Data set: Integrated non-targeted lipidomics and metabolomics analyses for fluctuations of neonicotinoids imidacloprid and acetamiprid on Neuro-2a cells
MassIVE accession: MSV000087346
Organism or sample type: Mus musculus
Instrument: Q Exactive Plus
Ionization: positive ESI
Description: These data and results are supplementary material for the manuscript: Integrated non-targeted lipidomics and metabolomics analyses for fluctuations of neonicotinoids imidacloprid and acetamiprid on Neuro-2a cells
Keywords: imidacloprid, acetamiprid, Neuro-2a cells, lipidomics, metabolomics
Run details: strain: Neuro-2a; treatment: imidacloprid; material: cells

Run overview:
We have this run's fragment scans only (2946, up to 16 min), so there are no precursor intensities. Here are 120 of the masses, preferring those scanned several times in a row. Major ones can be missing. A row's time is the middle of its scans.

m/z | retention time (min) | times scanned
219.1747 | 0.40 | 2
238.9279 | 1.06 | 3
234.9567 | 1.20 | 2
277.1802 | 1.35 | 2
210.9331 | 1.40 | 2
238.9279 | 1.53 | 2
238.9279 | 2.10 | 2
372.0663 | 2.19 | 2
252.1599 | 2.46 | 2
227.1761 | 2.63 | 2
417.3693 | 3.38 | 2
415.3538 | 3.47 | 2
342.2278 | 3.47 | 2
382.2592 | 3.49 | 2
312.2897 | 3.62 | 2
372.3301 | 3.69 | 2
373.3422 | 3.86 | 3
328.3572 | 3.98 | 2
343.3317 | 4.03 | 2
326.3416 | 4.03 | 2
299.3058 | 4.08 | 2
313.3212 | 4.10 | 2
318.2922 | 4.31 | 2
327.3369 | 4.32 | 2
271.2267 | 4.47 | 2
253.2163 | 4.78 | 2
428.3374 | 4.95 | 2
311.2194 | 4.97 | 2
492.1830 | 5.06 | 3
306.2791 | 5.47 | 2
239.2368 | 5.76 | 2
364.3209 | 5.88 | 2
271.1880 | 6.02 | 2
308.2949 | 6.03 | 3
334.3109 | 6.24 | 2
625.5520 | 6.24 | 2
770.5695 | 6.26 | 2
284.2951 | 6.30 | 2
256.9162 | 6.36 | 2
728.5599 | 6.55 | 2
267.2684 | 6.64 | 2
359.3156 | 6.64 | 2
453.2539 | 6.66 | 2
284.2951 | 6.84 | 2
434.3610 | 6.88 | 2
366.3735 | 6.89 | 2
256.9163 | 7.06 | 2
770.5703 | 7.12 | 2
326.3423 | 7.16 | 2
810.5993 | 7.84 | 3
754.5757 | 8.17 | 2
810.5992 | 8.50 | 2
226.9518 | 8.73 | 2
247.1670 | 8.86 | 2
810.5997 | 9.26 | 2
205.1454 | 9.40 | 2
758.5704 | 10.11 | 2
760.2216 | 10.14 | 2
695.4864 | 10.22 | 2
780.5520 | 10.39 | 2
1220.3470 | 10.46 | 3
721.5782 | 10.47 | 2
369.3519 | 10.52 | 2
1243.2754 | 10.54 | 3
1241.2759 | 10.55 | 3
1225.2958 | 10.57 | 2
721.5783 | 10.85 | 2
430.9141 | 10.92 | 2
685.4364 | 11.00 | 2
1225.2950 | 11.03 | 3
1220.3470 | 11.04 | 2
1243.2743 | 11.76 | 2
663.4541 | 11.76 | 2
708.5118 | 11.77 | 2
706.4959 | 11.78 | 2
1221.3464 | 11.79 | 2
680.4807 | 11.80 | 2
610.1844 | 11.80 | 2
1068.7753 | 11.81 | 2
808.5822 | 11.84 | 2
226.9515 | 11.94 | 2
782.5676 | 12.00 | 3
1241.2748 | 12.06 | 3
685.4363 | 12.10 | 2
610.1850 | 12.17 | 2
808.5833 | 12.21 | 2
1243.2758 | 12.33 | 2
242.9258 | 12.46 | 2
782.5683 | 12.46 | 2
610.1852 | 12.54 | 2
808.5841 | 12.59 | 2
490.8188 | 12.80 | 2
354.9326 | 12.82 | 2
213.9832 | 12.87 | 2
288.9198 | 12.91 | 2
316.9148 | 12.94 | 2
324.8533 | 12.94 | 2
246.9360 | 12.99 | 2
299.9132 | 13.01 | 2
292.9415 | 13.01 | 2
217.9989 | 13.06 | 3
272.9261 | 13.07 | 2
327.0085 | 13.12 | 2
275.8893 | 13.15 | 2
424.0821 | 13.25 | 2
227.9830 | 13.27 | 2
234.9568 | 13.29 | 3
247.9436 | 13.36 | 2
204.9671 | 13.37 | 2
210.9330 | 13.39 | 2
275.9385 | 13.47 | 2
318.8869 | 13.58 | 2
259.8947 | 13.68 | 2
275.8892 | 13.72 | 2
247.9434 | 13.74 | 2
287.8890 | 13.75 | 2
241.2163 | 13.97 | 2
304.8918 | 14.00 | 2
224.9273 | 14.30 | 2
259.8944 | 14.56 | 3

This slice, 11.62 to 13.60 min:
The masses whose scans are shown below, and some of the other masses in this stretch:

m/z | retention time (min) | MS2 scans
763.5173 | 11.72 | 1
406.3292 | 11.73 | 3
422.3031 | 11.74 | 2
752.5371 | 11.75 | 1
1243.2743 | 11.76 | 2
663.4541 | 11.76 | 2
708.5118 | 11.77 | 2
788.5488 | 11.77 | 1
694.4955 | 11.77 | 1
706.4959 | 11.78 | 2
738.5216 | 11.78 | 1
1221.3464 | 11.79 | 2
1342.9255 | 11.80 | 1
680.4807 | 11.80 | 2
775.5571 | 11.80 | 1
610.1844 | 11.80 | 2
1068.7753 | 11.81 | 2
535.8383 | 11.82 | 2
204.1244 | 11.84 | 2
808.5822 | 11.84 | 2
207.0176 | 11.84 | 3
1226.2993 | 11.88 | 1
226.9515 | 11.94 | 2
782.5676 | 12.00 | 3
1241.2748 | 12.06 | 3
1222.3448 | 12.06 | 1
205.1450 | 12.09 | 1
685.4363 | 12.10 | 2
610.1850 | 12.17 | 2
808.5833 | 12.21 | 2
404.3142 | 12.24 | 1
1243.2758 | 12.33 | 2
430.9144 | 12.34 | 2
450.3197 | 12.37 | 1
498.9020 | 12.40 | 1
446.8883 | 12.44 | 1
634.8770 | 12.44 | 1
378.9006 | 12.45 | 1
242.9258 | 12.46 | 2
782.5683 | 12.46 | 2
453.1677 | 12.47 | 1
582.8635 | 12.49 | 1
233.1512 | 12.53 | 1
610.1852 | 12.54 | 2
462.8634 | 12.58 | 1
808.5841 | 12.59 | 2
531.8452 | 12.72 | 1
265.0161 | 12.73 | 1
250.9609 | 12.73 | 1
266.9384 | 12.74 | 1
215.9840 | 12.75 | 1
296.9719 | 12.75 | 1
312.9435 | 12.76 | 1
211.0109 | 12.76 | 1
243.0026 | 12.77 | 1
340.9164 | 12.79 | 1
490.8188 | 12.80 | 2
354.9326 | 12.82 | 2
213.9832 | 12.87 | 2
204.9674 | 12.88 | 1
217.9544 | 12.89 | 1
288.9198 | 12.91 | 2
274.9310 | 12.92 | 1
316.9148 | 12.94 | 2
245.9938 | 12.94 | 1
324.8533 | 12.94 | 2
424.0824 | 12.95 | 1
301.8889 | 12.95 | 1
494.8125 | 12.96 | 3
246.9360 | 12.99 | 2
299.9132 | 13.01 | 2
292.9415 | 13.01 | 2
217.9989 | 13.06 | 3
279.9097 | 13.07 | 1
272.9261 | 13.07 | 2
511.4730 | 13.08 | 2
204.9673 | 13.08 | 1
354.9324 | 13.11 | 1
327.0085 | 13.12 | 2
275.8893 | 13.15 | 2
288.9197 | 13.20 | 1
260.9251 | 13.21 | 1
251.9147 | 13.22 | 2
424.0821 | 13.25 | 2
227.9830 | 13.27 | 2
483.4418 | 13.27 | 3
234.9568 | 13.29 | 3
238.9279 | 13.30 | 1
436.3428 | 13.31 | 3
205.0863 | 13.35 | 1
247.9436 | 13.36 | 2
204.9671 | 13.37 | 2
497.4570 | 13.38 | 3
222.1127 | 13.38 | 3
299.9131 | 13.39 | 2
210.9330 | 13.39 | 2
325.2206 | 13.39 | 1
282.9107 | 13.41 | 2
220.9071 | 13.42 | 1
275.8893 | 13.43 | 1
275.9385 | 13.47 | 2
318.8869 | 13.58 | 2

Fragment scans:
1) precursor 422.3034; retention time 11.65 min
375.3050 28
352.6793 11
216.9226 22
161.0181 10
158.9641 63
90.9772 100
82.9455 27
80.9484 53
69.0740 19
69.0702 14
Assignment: Low-mass fragments fit 69.0702 C5H9+.

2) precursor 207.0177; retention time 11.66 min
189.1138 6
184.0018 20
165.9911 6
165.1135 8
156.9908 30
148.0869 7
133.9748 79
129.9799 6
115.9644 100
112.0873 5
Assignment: Not annotated.

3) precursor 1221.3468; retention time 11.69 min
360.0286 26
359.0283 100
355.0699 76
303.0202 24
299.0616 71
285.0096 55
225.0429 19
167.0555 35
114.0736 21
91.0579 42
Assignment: Reads as siloxane background ion.

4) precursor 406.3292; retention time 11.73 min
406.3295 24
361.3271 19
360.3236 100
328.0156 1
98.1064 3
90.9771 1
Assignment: Tentative composition C23H45NNaO3+.
Chance of each structure for C23H45NO3 [M+Na]+:
Serinolamide A, CCCCCCCCCCCCCC=CCCC(=O)N(C)C(CO)COC, p=0.26
other, p=0.74
Assigned peaks:
360.3236: C22H43NNaO+ loss of CH2O2
406.3295: precursor

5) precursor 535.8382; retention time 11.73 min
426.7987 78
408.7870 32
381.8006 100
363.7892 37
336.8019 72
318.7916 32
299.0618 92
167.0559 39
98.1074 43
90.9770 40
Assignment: Reads as inorganic or metal-containing ion.

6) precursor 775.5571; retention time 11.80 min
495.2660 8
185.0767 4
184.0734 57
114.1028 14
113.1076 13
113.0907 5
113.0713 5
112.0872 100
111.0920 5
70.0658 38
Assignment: Low-mass fragments fit 114.1028 C5H12N3+, 113.1076 C6H13N2+, 112.0872 C5H10N3+, 111.0920 C6H11N2+, 70.0658 C4H8N+.

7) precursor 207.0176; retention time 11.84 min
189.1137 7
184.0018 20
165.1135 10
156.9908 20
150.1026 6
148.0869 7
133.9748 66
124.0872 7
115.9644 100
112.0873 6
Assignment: Unassigned.

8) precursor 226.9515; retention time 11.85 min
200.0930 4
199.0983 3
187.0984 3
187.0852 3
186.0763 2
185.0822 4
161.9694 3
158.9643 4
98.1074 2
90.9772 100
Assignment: Reads as salt cluster ion.

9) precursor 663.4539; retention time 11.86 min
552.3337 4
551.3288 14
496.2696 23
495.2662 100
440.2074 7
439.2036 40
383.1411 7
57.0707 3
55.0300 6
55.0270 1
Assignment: [M+H]+ of C42H63O4P, probably Tris(2,4-di-tert-butylphenyl)phosphate, CC(C)(C)c1ccc(OP(=O)(Oc2ccc(C(C)(C)C)cc2C(C)(C)C)Oc2ccc(C(C)(C)C)cc2C(C)(C)C)c(C(C)(C)C)c1. Likely class: Organic phosphoric acids and derivatives.
Chance of each structure for C42H63O4P [M+H]+:
Tris(2,4-di-tert-butylphenyl)phosphate, CC(C)(C)c1ccc(OP(=O)(Oc2ccc(C(C)(C)C)cc2C(C)(C)C)Oc2ccc(C(C)(C)C)cc2C(C)(C)C)c(C(C)(C)C)c1, p=0.82
other, p=0.18
Assigned peaks:
383.1411: C22H24O4P+
439.2036: C26H32O4P+
495.2662: C30H40O4P+
551.3288: C34H48O4P+

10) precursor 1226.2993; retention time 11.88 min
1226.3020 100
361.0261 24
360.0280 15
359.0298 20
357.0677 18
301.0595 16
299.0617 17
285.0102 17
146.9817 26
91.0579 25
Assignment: No confident match or formula.

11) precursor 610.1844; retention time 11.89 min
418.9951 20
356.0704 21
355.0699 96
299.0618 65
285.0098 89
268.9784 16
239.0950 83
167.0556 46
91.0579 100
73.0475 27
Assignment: Reads as siloxane background ion.

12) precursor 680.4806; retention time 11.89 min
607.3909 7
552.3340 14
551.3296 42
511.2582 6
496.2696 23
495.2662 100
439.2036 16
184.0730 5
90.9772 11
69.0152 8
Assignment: Elutes with scan 9, and together they fit one molecule, C42H63O4P, as [M+H]+ there and [M+NH4]+ here. Tentatively Tris(2,4-di-tert-butylphenyl)phosphate, CC(C)(C)c1ccc(OP(=O)(Oc2ccc(C(C)(C)C)cc2C(C)(C)C)Oc2ccc(C(C)(C)C)cc2C(C)(C)C)c(C(C)(C)C)c1 or a related isomer (C42H63O4P, [M+NH4]+).
Chance of each structure for C42H63O4P [M+NH4]+:
Tris(2,4-di-tert-butylphenyl)phosphate, CC(C)(C)c1ccc(OP(=O)(Oc2ccc(C(C)(C)C)cc2C(C)(C)C)Oc2ccc(C(C)(C)C)cc2C(C)(C)C)c(C(C)(C)C)c1, p=0.43
tris(3,5-ditert-butylphenyl) phosphate, CC(C)(C)c1cc(OP(=O)(Oc2cc(C(C)(C)C)cc(C(C)(C)C)c2)Oc2cc(C(C)(C)C)cc(C(C)(C)C)c2)cc(C(C)(C)C)c1, p=0.05
other, p=0.52
Assigned peaks:
439.2036: C26H32O4P+
495.2662: C30H40O4P+
551.3296: C34H48O4P+
607.3909: C38H56O4P+ loss of C4H11N

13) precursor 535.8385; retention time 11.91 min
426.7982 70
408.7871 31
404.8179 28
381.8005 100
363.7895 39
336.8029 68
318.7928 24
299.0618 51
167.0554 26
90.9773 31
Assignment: Reads as inorganic or metal-containing ion.

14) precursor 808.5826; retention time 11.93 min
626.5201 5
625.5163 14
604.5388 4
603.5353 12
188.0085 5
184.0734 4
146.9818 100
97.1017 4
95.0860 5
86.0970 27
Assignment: C44H84NNaO8P+; most likely C44H84NO8P as [M+Na]+. No structure assigned.
Assigned peaks:
86.0970: C5H12N+
95.0860: C7H11+
146.9818: C2H5NaO4P+
188.0085: C4H8NNaO4P+

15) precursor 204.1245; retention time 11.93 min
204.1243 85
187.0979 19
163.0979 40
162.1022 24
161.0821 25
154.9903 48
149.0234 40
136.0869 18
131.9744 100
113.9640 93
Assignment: Tentative composition C10H14N5+. The call may need more than this one scan.

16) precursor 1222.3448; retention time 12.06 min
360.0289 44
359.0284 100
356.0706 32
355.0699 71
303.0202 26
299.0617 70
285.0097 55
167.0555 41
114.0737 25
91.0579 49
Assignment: Reads as siloxane background ion.

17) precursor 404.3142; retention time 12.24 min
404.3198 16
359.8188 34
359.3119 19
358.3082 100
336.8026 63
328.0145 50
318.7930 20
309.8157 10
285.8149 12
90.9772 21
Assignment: Not annotated.

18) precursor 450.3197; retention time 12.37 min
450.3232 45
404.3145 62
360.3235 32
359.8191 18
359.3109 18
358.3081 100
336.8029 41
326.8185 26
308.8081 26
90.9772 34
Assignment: Losses from the precursor: CH2O2 to 404.3145.

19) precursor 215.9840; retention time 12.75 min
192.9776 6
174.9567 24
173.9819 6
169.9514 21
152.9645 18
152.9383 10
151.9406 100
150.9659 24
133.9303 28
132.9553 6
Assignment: Reads as inorganic or metal-containing ion.

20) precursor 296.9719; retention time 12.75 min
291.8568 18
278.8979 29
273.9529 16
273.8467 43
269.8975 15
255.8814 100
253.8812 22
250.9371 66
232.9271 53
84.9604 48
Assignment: Reads as inorganic or metal-containing ion.

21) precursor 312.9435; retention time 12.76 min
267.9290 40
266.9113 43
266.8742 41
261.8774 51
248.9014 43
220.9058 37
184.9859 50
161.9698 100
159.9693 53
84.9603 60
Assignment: Reads as inorganic or metal-containing ion.

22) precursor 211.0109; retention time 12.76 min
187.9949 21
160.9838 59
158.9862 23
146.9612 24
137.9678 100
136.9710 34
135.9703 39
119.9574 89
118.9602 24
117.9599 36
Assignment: Reads as inorganic or metal-containing ion.

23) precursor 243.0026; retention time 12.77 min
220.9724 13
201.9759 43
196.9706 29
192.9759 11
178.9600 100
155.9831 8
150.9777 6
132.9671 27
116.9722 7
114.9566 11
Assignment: Reads as inorganic or metal-containing ion.

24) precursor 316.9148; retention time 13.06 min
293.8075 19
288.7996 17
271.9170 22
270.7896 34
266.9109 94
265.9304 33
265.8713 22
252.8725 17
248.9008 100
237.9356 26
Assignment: Reads as inorganic or metal-containing ion.

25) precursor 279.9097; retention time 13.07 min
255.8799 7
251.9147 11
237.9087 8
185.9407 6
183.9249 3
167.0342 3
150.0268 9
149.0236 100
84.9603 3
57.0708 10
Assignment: Reads as inorganic or metal-containing ion.

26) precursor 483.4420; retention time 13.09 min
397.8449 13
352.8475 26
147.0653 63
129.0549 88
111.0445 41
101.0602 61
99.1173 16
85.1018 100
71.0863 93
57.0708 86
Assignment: C30H59O4+; most likely C30H58O4 as [M+H]+. No structure assigned. Likely class: Fatty Acyls.
Chance of each structure for C30H58O4 [M+H]+:
bis(10-methylundecyl) hexanedioate, CC(C)CCCCCCCCCOC(=O)CCCCC(=O)OCCCCCCCCCC(C)C, p=0.24
didodecyl hexanedioate, CCCCCCCCCCCCOC(=O)CCCCC(=O)OCCCCCCCCCCCC, p=0.09
bis(2-ethyldecyl) hexanedioate, CCCCCCCCC(CC)COC(=O)CCCCC(=O)OCC(CC)CCCCCCCC, p=0.05
bis(2-butyloctyl) hexanedioate, CCCCCCC(CCCC)COC(=O)CCCCC(=O)OCC(CCCC)CCCCCC, p=0.04
other, p=0.58
Assigned peaks:
57.0708: C4H9+
71.0863: C5H11+
85.1018: C6H13+
99.1173: C7H15+
101.0602: C5H9O2+
111.0445: C6H7O2+
129.0549: C6H9O3+
147.0653: C6H11O4+

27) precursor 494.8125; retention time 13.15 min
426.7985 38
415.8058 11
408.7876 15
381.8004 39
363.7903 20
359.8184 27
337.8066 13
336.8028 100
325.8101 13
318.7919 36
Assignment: Reads as inorganic or metal-containing ion.

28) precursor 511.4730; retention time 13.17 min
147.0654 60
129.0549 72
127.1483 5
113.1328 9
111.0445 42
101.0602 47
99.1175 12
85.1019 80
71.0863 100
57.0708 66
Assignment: Composition C32H63O4+; not identified further.
Assigned peaks:
57.0708: C4H9+
71.0863: C5H11+
85.1019: C6H13+
99.1175: C7H15+
101.0602: C5H9O2+
111.0445: C6H7O2+
113.1328: C8H17+
127.1483: C9H19+
129.0549: C6H9O3+
147.0654: C6H11O4+

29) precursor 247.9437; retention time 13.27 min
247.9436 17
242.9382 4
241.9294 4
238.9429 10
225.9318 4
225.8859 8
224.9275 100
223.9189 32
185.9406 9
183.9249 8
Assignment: Reads as inorganic or metal-containing ion.

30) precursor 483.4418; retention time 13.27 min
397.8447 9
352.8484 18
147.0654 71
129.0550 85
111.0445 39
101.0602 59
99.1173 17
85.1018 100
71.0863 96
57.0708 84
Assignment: C30H59O4+; most likely C30H58O4 as [M+H]+. No structure assigned. Likely class: Fatty Acyls.
Chance of each structure for C30H58O4 [M+H]+:
bis(10-methylundecyl) hexanedioate, CC(C)CCCCCCCCCOC(=O)CCCCC(=O)OCCCCCCCCCC(C)C, p=0.24
didodecyl hexanedioate, CCCCCCCCCCCCOC(=O)CCCCC(=O)OCCCCCCCCCCCC, p=0.09
bis(2-ethyldecyl) hexanedioate, CCCCCCCCC(CC)COC(=O)CCCCC(=O)OCC(CC)CCCCCCCC, p=0.05
bis(2-butyloctyl) hexanedioate, CCCCCCC(CCCC)COC(=O)CCCCC(=O)OCC(CCCC)CCCCCC, p=0.04
other, p=0.58
Assigned peaks:
57.0708: C4H9+
71.0863: C5H11+
85.1018: C6H13+
99.1173: C7H15+
101.0602: C5H9O2+
111.0445: C6H7O2+
129.0550: C6H9O3+
147.0654: C6H11O4+

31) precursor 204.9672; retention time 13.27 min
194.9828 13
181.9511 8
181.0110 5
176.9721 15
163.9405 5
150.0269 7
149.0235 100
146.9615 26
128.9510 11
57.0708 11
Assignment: Reads as inorganic or metal-containing ion.

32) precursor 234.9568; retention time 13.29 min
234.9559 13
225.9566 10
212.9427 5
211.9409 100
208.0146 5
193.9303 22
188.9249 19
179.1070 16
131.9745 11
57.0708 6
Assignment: Reads as inorganic or metal-containing ion.

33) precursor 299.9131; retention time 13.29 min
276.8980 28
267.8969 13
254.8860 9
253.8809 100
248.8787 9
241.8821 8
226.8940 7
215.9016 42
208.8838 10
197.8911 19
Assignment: Reads as inorganic or metal-containing ion.

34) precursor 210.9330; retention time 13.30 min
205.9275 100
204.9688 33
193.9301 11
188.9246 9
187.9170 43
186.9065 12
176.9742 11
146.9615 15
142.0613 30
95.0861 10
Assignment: Reads as inorganic or metal-containing ion.

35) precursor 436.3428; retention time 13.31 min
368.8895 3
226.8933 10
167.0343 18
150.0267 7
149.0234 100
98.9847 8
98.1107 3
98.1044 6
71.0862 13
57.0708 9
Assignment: Tentatively Diisononyl phthalate, CC(C)CCCCCCOC(=O)c1ccccc1C(=O)OCCCCCCC(C)C or a related isomer (C26H42O4, [M+NH4]+). This scan alone may not settle the call.
Chance of each structure for C26H42O4 [M+NH4]+:
Diisononyl phthalate, CC(C)CCCCCCOC(=O)c1ccccc1C(=O)OCCCCCCC(C)C, p=0.29
Dinonyl phthalate, CCCCCCCCCOC(=O)c1ccccc1C(=O)OCCCCCCCCC, p=0.05
Octyl decyl phthalate, CCCCCCCCCCOC(=O)c1ccccc1C(=O)OCCCCCCCC, p=0.03
2-(15-methylheptadecoxycarbonyl)benzoic acid, CCC(C)CCCCCCCCCCCCCCOC(=O)c1ccccc1C(=O)O, p=0.03
2-(16-methylheptadecoxycarbonyl)benzoic acid, CC(C)CCCCCCCCCCCCCCCOC(=O)c1ccccc1C(=O)O, p=0.03
other, p=0.57
Assigned peaks:
57.0708: C4H9+
71.0862: C5H11+
149.0234: C8H5O3+
167.0343: C8H7O4+

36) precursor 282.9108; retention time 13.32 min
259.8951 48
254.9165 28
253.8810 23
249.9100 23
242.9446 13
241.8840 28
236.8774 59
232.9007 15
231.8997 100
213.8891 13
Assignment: Reads as inorganic or metal-containing ion.

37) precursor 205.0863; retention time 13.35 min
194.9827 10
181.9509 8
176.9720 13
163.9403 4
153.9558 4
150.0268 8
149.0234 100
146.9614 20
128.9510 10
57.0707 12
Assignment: Composition C12H13O3+; not identified further.
Chance of each structure for C12H14O4 [M+H-H2O]+:
Diethyl phthalate, CCOC(=O)c1ccccc1C(=O)OCC, p=0.18
Monobutyl phthalate, CCCCOC(=O)c1ccccc1C(=O)O, p=0.08
other, p=0.74
Assigned peaks:
57.0707: C4H9+
149.0234: C8H5O3+ loss of C4H8

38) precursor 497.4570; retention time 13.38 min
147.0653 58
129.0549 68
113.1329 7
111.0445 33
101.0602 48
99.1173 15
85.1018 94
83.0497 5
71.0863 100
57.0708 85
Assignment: Best formula C31H60O4 as [M+H]+; not identified further.
Assigned peaks:
57.0708: C4H9+
71.0863: C5H11+
83.0497: C5H7O+
85.1018: C6H13+
99.1173: C7H15+
101.0602: C5H9O2+
111.0445: C6H7O2+
113.1329: C8H17+
129.0549: C6H9O3+
147.0653: C6H11O4+

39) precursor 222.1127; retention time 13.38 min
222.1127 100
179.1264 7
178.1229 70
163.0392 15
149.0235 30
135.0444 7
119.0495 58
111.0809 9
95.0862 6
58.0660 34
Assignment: Composition C12H16NO3+; not identified further.
Assigned peaks:
58.0660: C3H8N+
95.0862: C7H11+
111.0809: C7H11O+
119.0495: C8H7O+
135.0444: C8H7O2+ loss of C4H9NO
149.0235: C8H5O3+ loss of C4H11N
163.0392: C9H7O3+ loss of C3H9N
178.1229: C11H16NO+ loss of CO2
222.1127: precursor

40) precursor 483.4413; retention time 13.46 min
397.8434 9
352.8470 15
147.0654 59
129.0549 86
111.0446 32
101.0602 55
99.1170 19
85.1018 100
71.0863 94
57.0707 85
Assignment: C30H59O4+; most likely C30H58O4 as [M+H]+. No structure assigned. Likely class: Fatty Acyls.
Chance of each structure for C30H58O4 [M+H]+:
bis(10-methylundecyl) hexanedioate, CC(C)CCCCCCCCCOC(=O)CCCCC(=O)OCCCCCCCCCC(C)C, p=0.24
didodecyl hexanedioate, CCCCCCCCCCCCOC(=O)CCCCC(=O)OCCCCCCCCCCCC, p=0.09
bis(2-ethyldecyl) hexanedioate, CCCCCCCCC(CC)COC(=O)CCCCC(=O)OCC(CC)CCCCCCCC, p=0.05
bis(2-butyloctyl) hexanedioate, CCCCCCC(CCCC)COC(=O)CCCCC(=O)OCC(CCCC)CCCCCC, p=0.04
other, p=0.58
Assigned peaks:
57.0707: C4H9+
71.0863: C5H11+
85.1018: C6H13+
99.1170: C7H15+
101.0602: C5H9O2+
111.0446: C6H7O2+
129.0549: C6H9O3+
147.0654: C6H11O4+

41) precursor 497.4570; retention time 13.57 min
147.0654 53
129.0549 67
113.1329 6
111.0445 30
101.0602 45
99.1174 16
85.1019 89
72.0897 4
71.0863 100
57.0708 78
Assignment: Level 4: C31H60O4 | [M+H]+.
Assigned peaks:
57.0708: C4H9+
71.0863: C5H11+
85.1019: C6H13+
99.1174: C7H15+
101.0602: C5H9O2+
111.0445: C6H7O2+
113.1329: C8H17+
129.0549: C6H9O3+
147.0654: C6H11O4+

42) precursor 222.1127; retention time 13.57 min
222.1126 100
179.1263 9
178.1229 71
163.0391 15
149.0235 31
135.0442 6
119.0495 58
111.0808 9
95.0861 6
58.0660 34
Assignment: Composition C12H16NO3+; not identified further.
Assigned peaks:
58.0660: C3H8N+
95.0861: C7H11+
111.0808: C7H11O+
119.0495: C8H7O+
135.0442: C8H7O2+ loss of C4H9NO
149.0235: C8H5O3+ loss of C4H11N
163.0391: C9H7O3+ loss of C3H9N
178.1229: C11H16NO+ loss of CO2
222.1126: precursor

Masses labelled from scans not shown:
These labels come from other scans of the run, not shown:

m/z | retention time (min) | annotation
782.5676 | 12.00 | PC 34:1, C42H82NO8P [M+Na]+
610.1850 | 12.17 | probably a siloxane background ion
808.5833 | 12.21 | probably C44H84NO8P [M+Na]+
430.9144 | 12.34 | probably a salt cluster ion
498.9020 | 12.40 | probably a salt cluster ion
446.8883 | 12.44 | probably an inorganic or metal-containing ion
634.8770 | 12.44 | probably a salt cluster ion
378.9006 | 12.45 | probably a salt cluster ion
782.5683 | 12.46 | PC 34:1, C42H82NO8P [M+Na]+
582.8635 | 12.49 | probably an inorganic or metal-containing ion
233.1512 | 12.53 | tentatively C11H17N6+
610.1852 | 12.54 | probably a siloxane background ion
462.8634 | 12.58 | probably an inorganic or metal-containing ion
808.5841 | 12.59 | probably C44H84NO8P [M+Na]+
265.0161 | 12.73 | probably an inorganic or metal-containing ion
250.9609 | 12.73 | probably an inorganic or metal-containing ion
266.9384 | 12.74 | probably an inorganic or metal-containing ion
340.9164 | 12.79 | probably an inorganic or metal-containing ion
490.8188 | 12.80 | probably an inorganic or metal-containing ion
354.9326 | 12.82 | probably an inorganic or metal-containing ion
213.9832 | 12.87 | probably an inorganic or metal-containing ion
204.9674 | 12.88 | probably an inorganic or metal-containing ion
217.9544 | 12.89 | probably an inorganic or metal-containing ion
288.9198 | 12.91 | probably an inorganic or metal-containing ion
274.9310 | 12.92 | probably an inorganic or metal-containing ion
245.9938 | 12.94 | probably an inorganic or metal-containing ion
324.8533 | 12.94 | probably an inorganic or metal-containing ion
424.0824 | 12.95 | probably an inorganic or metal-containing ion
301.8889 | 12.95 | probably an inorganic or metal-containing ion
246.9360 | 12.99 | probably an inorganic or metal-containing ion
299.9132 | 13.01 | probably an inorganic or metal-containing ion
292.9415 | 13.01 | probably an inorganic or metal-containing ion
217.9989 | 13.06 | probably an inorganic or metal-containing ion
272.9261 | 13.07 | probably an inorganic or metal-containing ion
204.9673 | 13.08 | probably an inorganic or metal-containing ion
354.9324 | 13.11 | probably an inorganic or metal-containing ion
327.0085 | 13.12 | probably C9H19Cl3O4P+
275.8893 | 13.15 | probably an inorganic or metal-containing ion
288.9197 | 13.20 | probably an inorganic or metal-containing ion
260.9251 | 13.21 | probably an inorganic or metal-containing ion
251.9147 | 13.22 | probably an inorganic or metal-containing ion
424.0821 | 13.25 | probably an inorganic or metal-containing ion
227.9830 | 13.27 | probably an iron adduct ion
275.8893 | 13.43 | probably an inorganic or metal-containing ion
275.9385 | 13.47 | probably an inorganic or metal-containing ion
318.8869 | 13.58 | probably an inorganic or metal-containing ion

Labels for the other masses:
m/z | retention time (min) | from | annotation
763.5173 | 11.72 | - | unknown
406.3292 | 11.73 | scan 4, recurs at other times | tentatively C23H45NNaO3+ (perhaps background, or a peak's tail)
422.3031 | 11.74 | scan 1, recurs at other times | unknown (perhaps background, or a peak's tail)
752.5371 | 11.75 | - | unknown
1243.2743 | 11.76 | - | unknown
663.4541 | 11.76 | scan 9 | likely Tris(2,4-di-tert-butylphenyl)phosphate, C42H63O4P [M+H]+, usually a lab contaminant
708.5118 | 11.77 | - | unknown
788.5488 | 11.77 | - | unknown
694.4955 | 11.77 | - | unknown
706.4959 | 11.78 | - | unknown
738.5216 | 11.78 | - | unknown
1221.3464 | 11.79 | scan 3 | probably a siloxane background ion
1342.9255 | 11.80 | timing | probably [2M+NH4]+ of the molecule that gives 663.4541 (likely Tris(2,4-di-tert-butylphenyl)phosphate), usually a lab contaminant
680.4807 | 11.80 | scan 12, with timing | probably [M+NH4]+ of the molecule that gives 663.4541 (likely Tris(2,4-di-tert-butylphenyl)phosphate), usually a lab contaminant
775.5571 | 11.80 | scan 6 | unknown
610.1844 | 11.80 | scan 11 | probably a siloxane background ion
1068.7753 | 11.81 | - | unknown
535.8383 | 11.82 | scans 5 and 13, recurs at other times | probably an inorganic or metal-containing ion (perhaps background, or a peak's tail)
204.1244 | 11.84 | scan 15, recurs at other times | tentatively C10H14N5+ (perhaps background, or a peak's tail)
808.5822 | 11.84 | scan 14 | probably C44H84NO8P [M+Na]+
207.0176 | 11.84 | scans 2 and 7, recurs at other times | unknown (perhaps background, or a peak's tail)
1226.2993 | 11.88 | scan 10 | unknown
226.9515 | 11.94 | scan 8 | probably a salt cluster ion
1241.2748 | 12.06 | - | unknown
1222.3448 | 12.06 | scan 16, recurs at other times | probably a siloxane background ion (perhaps background, or a peak's tail)
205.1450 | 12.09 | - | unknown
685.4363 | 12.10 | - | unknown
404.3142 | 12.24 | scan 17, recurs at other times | unknown (perhaps background, or a peak's tail)
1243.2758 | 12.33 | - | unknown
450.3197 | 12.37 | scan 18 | unknown
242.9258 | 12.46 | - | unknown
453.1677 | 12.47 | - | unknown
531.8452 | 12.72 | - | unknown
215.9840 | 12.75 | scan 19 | probably an inorganic or metal-containing ion
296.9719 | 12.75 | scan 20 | probably an inorganic or metal-containing ion
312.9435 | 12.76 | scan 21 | probably an inorganic or metal-containing ion
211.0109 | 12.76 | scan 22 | probably an inorganic or metal-containing ion
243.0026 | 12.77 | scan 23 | probably an inorganic or metal-containing ion
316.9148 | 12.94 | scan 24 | probably an inorganic or metal-containing ion
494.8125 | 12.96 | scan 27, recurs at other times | probably an inorganic or metal-containing ion (perhaps background, or a peak's tail)
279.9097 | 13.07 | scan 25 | probably an inorganic or metal-containing ion
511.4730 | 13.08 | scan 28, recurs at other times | C32H63O4+ (perhaps background, or a peak's tail)
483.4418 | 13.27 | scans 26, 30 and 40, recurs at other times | probably C30H58O4 [M+H]+ (perhaps background, or a peak's tail)
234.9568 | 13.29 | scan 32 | probably an inorganic or metal-containing ion
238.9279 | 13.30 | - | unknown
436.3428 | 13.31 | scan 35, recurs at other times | tentatively Diisononyl phthalate or an isomer, C26H42O4 [M+NH4]+, usually a lab contaminant (perhaps background, or a peak's tail)
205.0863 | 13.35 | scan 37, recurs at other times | C12H13O3+ (perhaps background, or a peak's tail)
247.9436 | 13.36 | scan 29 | probably an inorganic or metal-containing ion
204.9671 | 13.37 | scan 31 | probably an inorganic or metal-containing ion
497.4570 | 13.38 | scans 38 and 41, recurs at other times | probably C31H60O4 [M+H]+ (perhaps background, or a peak's tail)
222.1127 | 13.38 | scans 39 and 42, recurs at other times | C12H16NO3+ (perhaps background, or a peak's tail)
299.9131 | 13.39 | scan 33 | probably an inorganic or metal-containing ion
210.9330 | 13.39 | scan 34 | probably an inorganic or metal-containing ion
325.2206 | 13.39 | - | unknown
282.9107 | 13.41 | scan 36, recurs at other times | probably an inorganic or metal-containing ion (perhaps background, or a peak's tail)
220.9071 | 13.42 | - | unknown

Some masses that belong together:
- At 11.76 min, 3 masses probably come from one molecule, likely Tris(2,4-di-tert-butylphenyl)phosphate (C42H63O4P), usually a lab contaminant: 663.4541 [M+H]+, 680.4807 [M+NH4]+ and 1342.9255 [2M+NH4]+.